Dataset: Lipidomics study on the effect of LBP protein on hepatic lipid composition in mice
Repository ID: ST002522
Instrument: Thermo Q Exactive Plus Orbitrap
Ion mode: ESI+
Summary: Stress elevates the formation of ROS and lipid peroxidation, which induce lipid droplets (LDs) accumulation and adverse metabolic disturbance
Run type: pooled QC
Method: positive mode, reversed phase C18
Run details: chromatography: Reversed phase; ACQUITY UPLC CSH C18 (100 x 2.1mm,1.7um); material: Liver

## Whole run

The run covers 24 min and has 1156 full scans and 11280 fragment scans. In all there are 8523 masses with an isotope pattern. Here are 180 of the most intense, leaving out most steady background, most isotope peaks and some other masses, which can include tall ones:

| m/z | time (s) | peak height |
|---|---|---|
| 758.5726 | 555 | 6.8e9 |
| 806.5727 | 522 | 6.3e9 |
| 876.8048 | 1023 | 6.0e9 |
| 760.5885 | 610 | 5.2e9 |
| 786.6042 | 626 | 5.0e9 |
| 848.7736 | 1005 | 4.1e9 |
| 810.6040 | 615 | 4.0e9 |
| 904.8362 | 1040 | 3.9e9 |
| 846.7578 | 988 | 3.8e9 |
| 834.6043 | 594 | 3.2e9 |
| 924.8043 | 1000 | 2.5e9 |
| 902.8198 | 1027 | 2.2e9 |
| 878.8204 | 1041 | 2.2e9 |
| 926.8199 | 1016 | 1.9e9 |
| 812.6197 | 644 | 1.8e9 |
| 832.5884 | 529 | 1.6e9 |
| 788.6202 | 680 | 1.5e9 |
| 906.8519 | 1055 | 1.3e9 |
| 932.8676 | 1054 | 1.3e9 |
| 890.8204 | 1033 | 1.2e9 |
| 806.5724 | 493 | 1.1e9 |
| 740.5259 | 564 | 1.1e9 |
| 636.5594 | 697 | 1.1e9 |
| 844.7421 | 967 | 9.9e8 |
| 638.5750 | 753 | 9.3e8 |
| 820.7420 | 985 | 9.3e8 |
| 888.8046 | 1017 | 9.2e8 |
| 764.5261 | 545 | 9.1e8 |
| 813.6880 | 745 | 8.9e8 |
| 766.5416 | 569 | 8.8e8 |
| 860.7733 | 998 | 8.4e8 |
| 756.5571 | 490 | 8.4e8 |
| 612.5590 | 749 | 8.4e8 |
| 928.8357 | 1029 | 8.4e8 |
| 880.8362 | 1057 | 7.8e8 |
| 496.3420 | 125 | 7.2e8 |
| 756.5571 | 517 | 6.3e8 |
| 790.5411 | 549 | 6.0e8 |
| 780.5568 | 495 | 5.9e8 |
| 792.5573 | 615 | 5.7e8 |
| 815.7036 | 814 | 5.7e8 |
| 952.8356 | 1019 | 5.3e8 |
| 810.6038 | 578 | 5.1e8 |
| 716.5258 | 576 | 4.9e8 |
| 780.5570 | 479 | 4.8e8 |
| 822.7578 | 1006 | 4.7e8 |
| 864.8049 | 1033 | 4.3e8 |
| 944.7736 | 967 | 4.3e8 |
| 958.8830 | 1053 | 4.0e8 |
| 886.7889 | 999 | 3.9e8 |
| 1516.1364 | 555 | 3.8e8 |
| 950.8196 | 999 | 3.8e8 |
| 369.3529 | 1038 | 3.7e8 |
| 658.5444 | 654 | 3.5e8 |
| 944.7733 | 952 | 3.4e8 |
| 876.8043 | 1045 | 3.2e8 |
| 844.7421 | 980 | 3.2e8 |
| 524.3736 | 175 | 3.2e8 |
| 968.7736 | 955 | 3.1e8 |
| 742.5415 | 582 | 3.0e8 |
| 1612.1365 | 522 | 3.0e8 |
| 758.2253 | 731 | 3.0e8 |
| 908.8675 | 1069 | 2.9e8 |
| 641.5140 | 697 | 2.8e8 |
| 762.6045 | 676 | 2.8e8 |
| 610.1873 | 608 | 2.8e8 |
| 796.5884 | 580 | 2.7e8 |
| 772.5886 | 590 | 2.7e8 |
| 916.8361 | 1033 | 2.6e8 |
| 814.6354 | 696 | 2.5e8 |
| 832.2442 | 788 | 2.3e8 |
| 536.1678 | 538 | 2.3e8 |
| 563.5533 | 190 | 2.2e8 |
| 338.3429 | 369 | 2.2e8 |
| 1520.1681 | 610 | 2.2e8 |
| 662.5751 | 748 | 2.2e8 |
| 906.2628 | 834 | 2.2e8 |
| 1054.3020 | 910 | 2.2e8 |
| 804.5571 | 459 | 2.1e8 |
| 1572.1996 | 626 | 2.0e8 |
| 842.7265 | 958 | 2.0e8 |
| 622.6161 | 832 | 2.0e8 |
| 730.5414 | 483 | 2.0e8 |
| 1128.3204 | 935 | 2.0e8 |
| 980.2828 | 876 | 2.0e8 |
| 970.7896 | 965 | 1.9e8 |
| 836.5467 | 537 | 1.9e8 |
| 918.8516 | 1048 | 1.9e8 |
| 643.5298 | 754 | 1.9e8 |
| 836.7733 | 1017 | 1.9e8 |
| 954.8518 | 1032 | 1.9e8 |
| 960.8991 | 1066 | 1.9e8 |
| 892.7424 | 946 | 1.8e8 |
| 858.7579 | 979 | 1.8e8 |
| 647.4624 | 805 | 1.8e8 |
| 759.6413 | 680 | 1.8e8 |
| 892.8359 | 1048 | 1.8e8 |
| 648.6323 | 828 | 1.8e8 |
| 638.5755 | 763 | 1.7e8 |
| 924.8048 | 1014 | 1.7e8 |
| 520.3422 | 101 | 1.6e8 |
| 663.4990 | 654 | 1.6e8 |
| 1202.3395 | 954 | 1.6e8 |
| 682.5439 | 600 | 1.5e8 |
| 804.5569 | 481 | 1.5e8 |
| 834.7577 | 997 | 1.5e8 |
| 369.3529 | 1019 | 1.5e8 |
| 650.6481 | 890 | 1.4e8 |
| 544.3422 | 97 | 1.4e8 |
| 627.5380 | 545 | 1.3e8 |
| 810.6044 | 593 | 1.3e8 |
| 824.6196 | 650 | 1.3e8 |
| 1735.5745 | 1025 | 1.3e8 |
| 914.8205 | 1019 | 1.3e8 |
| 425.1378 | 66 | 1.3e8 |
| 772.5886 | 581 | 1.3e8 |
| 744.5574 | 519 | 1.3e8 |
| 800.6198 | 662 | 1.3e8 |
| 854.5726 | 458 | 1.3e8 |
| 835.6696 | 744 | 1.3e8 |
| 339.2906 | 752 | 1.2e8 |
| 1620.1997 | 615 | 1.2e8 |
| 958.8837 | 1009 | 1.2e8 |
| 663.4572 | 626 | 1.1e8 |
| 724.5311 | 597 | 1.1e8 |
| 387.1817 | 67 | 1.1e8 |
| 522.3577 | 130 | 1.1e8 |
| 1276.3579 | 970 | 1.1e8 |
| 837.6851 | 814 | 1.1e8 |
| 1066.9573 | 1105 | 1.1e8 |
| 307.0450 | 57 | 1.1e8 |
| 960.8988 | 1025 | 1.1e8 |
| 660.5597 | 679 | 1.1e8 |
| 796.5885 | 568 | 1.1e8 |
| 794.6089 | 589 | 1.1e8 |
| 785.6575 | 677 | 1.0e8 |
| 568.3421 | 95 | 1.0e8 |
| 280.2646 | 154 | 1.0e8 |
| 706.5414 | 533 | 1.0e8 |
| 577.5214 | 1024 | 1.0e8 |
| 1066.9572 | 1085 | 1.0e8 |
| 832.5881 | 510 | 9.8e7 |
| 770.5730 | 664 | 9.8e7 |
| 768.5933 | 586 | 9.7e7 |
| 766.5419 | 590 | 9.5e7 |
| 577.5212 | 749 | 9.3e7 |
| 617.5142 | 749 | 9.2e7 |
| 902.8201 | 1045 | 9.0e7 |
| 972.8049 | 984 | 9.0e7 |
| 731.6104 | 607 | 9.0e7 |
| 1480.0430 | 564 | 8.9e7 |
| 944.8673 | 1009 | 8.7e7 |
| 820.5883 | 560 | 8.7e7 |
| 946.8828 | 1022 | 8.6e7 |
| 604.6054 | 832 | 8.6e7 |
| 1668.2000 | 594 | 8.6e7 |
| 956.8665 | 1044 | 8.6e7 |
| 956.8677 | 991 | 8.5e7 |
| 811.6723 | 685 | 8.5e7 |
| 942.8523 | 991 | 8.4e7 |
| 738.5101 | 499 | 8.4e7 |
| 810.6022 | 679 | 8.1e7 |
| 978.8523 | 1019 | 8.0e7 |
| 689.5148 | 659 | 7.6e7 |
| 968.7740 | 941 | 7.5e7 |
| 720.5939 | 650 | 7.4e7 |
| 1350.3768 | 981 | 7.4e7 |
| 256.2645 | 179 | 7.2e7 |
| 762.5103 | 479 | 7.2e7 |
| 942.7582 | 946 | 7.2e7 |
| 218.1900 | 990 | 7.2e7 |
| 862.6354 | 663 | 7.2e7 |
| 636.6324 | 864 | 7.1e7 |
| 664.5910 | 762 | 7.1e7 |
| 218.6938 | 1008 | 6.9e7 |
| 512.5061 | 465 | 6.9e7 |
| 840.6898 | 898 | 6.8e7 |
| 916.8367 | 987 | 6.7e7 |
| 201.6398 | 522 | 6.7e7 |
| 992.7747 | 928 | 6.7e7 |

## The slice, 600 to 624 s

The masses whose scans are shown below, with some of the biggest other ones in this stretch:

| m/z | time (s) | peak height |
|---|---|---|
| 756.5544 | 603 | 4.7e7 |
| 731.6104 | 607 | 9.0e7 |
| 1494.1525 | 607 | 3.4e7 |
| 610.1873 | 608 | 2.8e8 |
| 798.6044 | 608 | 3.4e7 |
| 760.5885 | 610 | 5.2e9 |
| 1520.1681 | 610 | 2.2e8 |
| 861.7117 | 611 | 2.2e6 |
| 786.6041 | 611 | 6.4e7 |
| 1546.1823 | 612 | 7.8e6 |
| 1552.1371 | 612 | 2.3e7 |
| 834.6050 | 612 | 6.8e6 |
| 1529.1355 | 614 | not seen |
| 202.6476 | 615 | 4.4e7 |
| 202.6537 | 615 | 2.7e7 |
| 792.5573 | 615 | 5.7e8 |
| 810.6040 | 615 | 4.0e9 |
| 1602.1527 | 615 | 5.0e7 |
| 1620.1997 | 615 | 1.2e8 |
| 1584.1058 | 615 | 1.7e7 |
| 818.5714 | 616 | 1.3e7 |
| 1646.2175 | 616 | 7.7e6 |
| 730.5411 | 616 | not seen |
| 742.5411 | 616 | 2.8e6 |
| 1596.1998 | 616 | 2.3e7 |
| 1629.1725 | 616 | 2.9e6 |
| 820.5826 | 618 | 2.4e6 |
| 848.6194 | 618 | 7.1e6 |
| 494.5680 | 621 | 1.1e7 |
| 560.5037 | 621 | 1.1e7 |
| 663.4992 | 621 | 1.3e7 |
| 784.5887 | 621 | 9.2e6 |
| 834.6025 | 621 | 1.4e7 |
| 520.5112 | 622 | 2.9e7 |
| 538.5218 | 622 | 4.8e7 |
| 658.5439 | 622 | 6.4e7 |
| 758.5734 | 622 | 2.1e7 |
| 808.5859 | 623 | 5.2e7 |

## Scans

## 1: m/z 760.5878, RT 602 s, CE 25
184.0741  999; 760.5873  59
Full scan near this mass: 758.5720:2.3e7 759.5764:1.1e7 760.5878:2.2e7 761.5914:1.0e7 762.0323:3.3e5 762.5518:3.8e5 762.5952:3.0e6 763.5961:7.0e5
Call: Likely formula C42H82NO8P ([M+H]+, ion C42H83NO8P+). Estimated probability 0.94. Class: Glycerophospholipids.
Assigned peaks: 760.5873 precursor | 184.0741 C5H15NO4P+

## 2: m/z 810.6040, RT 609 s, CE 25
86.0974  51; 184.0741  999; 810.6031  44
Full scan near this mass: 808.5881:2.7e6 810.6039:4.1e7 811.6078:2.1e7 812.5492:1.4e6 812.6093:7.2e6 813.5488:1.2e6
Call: Likely formula C46H84NO8P ([M+H]+, ion C46H85NO8P+). Estimated probability 1.00. Class: Glycerophospholipids.
Assigned peaks: 810.6031 precursor | 184.0741 C5H15NO4P+ | 86.0974 C5H12N+

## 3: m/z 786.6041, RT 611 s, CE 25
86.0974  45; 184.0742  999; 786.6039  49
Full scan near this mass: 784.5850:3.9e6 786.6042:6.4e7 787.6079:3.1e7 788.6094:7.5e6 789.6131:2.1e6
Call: Composition C44H85NO8P+; not identified further. Estimated probability 1.00. Class: Glycerophospholipids.
Assigned peaks: 786.6039 precursor | 184.0742 C5H15NO4P+ | 86.0974 C5H12N+

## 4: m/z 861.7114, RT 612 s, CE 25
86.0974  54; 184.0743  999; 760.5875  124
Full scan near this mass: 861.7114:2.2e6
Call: Likely formula C48H94NO8P ([M+NH4]+, ion C48H98N2O8P+). Estimated probability 0.77.
Assigned peaks: 184.0743 C5H15NO4P+ | 86.0974 C5H12N+

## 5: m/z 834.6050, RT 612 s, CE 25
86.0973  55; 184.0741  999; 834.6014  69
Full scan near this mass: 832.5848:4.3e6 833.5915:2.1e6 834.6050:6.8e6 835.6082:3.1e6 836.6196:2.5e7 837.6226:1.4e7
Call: PC 40:6, C48H84NO8P, [M+H]+; phosphatidylcholine by its class-specific fragments.
Assigned peaks: 834.6014 precursor | 184.0741 C5H15NO4P+ | 86.0973 C5H12N+

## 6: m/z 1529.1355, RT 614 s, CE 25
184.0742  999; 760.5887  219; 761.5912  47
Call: Ion formula probably C84H160N3O16P2+.

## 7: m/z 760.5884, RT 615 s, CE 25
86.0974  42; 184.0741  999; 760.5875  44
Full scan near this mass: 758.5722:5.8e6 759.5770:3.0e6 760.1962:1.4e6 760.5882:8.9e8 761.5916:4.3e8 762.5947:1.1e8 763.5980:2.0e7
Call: Likely formula C42H82NO8P ([M+H]+, ion C42H83NO8P+). Estimated probability 0.94. Class: Glycerophospholipids.
Assigned peaks: 760.5875 precursor | 184.0741 C5H15NO4P+ | 86.0974 C5H12N+

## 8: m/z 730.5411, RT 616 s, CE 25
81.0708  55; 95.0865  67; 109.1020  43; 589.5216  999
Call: Level 3: PE 35:2 | C40H76NO8P | [M+H]+.
Assigned peaks: 589.5216 C38H69O4+ | 109.1020 C8H13+ | 95.0865 C7H11+ | 81.0708 C6H9+

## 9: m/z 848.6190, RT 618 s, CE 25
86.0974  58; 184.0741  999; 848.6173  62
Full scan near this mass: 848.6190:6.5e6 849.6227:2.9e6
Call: Composition C49H87NO8P+; not identified further. Estimated probability 0.99. Class: Glycerophospholipids.
Assigned peaks: 848.6173 precursor | 184.0741 C5H15NO4P+ | 86.0974 C5H12N+

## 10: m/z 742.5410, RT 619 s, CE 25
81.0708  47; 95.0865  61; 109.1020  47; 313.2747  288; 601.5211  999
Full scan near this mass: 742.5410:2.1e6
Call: Lipid: PE 36:3 (C41H76NO8P, [M+H]+).
Assigned peaks: 109.1020 C8H13+ | 95.0865 C7H11+ | 81.0708 C6H9+

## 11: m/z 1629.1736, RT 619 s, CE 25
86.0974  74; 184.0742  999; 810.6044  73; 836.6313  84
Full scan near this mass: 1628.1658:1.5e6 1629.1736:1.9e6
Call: Likely the lipid PC 38:6 (C46H80NO8P, [2M+NH4]+). This ion alone may not settle the call. Estimated probability 0.86.
Assigned peaks: 86.0974 C5H12N+

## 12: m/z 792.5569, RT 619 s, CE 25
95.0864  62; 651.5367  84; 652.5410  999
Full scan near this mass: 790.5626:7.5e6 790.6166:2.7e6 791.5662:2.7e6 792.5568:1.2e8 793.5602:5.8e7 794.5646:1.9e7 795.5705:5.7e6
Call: Composition C45H79NO8P+; not identified further. Estimated probability 0.99.
Assigned peaks: 95.0864 C7H11+

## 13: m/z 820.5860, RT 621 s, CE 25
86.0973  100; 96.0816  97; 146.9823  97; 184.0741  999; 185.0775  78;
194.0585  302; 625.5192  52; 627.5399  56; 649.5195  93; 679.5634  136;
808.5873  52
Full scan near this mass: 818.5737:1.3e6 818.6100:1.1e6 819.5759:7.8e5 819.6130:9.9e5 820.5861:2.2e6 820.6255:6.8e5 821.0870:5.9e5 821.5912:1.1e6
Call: Composition C45H84NNaO8P+; not identified further. Estimated probability 0.98. Class: Glycerophospholipids. This ion alone may not settle the call.
Assigned peaks: 146.9823 C2H5NaO4P+ | 96.0816 C6H10N+ | 86.0973 C5H12N+

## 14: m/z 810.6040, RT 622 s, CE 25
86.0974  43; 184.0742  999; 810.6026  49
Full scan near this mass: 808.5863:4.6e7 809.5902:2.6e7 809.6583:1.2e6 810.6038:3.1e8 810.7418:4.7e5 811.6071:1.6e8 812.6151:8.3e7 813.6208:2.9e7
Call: Likely formula C46H84NO8P ([M+H]+, ion C46H85NO8P+). Estimated probability 1.00. Class: Glycerophospholipids.
Assigned peaks: 810.6026 precursor | 184.0742 C5H15NO4P+ | 86.0974 C5H12N+

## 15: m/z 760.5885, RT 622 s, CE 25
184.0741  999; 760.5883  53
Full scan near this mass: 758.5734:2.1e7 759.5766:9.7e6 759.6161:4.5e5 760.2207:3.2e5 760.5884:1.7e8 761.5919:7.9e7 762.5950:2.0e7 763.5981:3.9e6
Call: Likely formula C42H82NO8P ([M+H]+, ion C42H83NO8P+). Estimated probability 0.94. Class: Glycerophospholipids.
Assigned peaks: 760.5883 precursor | 184.0741 C5H15NO4P+

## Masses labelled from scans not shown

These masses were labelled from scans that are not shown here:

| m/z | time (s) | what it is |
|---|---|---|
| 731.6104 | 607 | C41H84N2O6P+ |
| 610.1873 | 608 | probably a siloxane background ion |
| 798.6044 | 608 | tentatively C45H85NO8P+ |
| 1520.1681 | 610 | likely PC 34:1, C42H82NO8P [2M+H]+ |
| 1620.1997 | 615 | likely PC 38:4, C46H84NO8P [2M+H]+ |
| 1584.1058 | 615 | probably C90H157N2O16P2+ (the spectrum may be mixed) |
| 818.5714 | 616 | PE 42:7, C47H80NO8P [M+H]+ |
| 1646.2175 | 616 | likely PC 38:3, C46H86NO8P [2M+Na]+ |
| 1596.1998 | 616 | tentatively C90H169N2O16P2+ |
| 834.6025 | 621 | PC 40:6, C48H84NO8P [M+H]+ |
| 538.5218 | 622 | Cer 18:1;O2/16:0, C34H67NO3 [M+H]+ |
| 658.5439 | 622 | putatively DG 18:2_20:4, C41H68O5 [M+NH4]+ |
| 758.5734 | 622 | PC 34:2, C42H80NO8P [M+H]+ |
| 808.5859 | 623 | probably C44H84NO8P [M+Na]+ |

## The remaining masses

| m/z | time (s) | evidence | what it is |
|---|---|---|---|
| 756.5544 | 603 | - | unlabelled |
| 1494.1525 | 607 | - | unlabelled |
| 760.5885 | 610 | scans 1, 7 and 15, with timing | probably [M+H]+ of the molecule that gives 1520.1681 (likely PC 34:1) |
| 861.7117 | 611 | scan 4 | probably C48H94NO8P [M+NH4]+ |
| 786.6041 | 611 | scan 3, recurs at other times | C44H85NO8P+ (perhaps background, or a peak's tail) |
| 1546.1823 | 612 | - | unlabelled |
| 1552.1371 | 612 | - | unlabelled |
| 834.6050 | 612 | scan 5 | PC 40:6, C48H84NO8P [M+H]+ |
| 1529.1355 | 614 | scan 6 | tentatively C84H160N3O16P2+ (not in the survey scan, so doubtful) |
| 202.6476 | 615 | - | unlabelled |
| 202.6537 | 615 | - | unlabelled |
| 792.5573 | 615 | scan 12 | C45H79NO8P+ |
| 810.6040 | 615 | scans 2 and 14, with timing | probably [M+H]+ of the molecule that gives 1620.1997 (likely PC 38:4) |
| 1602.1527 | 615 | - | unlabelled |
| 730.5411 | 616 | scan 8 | PE 35:2, C40H76NO8P [M+H]+ (not in the survey scan, so doubtful) |
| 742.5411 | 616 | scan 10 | PE 36:3, C41H76NO8P [M+H]+ |
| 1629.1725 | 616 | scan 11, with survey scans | probably an isotope peak of 1628.1686, and not the ion that its scan alone suggests |
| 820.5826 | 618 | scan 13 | probably C45H84NNaO8P+ |
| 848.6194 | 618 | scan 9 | C49H87NO8P+ |
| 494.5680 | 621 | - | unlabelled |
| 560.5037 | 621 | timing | probably [M+Na]+ of the molecule that gives 538.5218 (Cer 18:1;O2/16:0) |
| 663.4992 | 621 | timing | probably [M+Na]+ of the molecule that gives 658.5439 (putatively DG 18:2_20:4) |
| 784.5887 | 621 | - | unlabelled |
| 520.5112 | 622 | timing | probably [M+H-H2O]+ of the molecule that gives 538.5218 (Cer 18:1;O2/16:0) |

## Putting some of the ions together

- At 610 s, 2 masses probably come from one molecule, likely PC 34:1 (C42H82NO8P): 1520.1681 [2M+H]+ and 760.5885 [M+H]+.
- At 615 s, 2 masses probably come from one molecule, likely PC 38:4 (C46H84NO8P): 1620.1997 [2M+H]+ and 810.6040 [M+H]+.
- At 622 s, 2 masses probably come from one molecule, putatively DG 18:2_20:4 (C41H68O5): 658.5439 [M+NH4]+ and 663.4992 [M+Na]+.
- At 622 s, 3 masses probably come from one molecule, Cer 18:1;O2/16:0 (C34H67NO3): 538.5218 [M+H]+, 560.5037 [M+Na]+ and 520.5112 [M+H-H2O]+.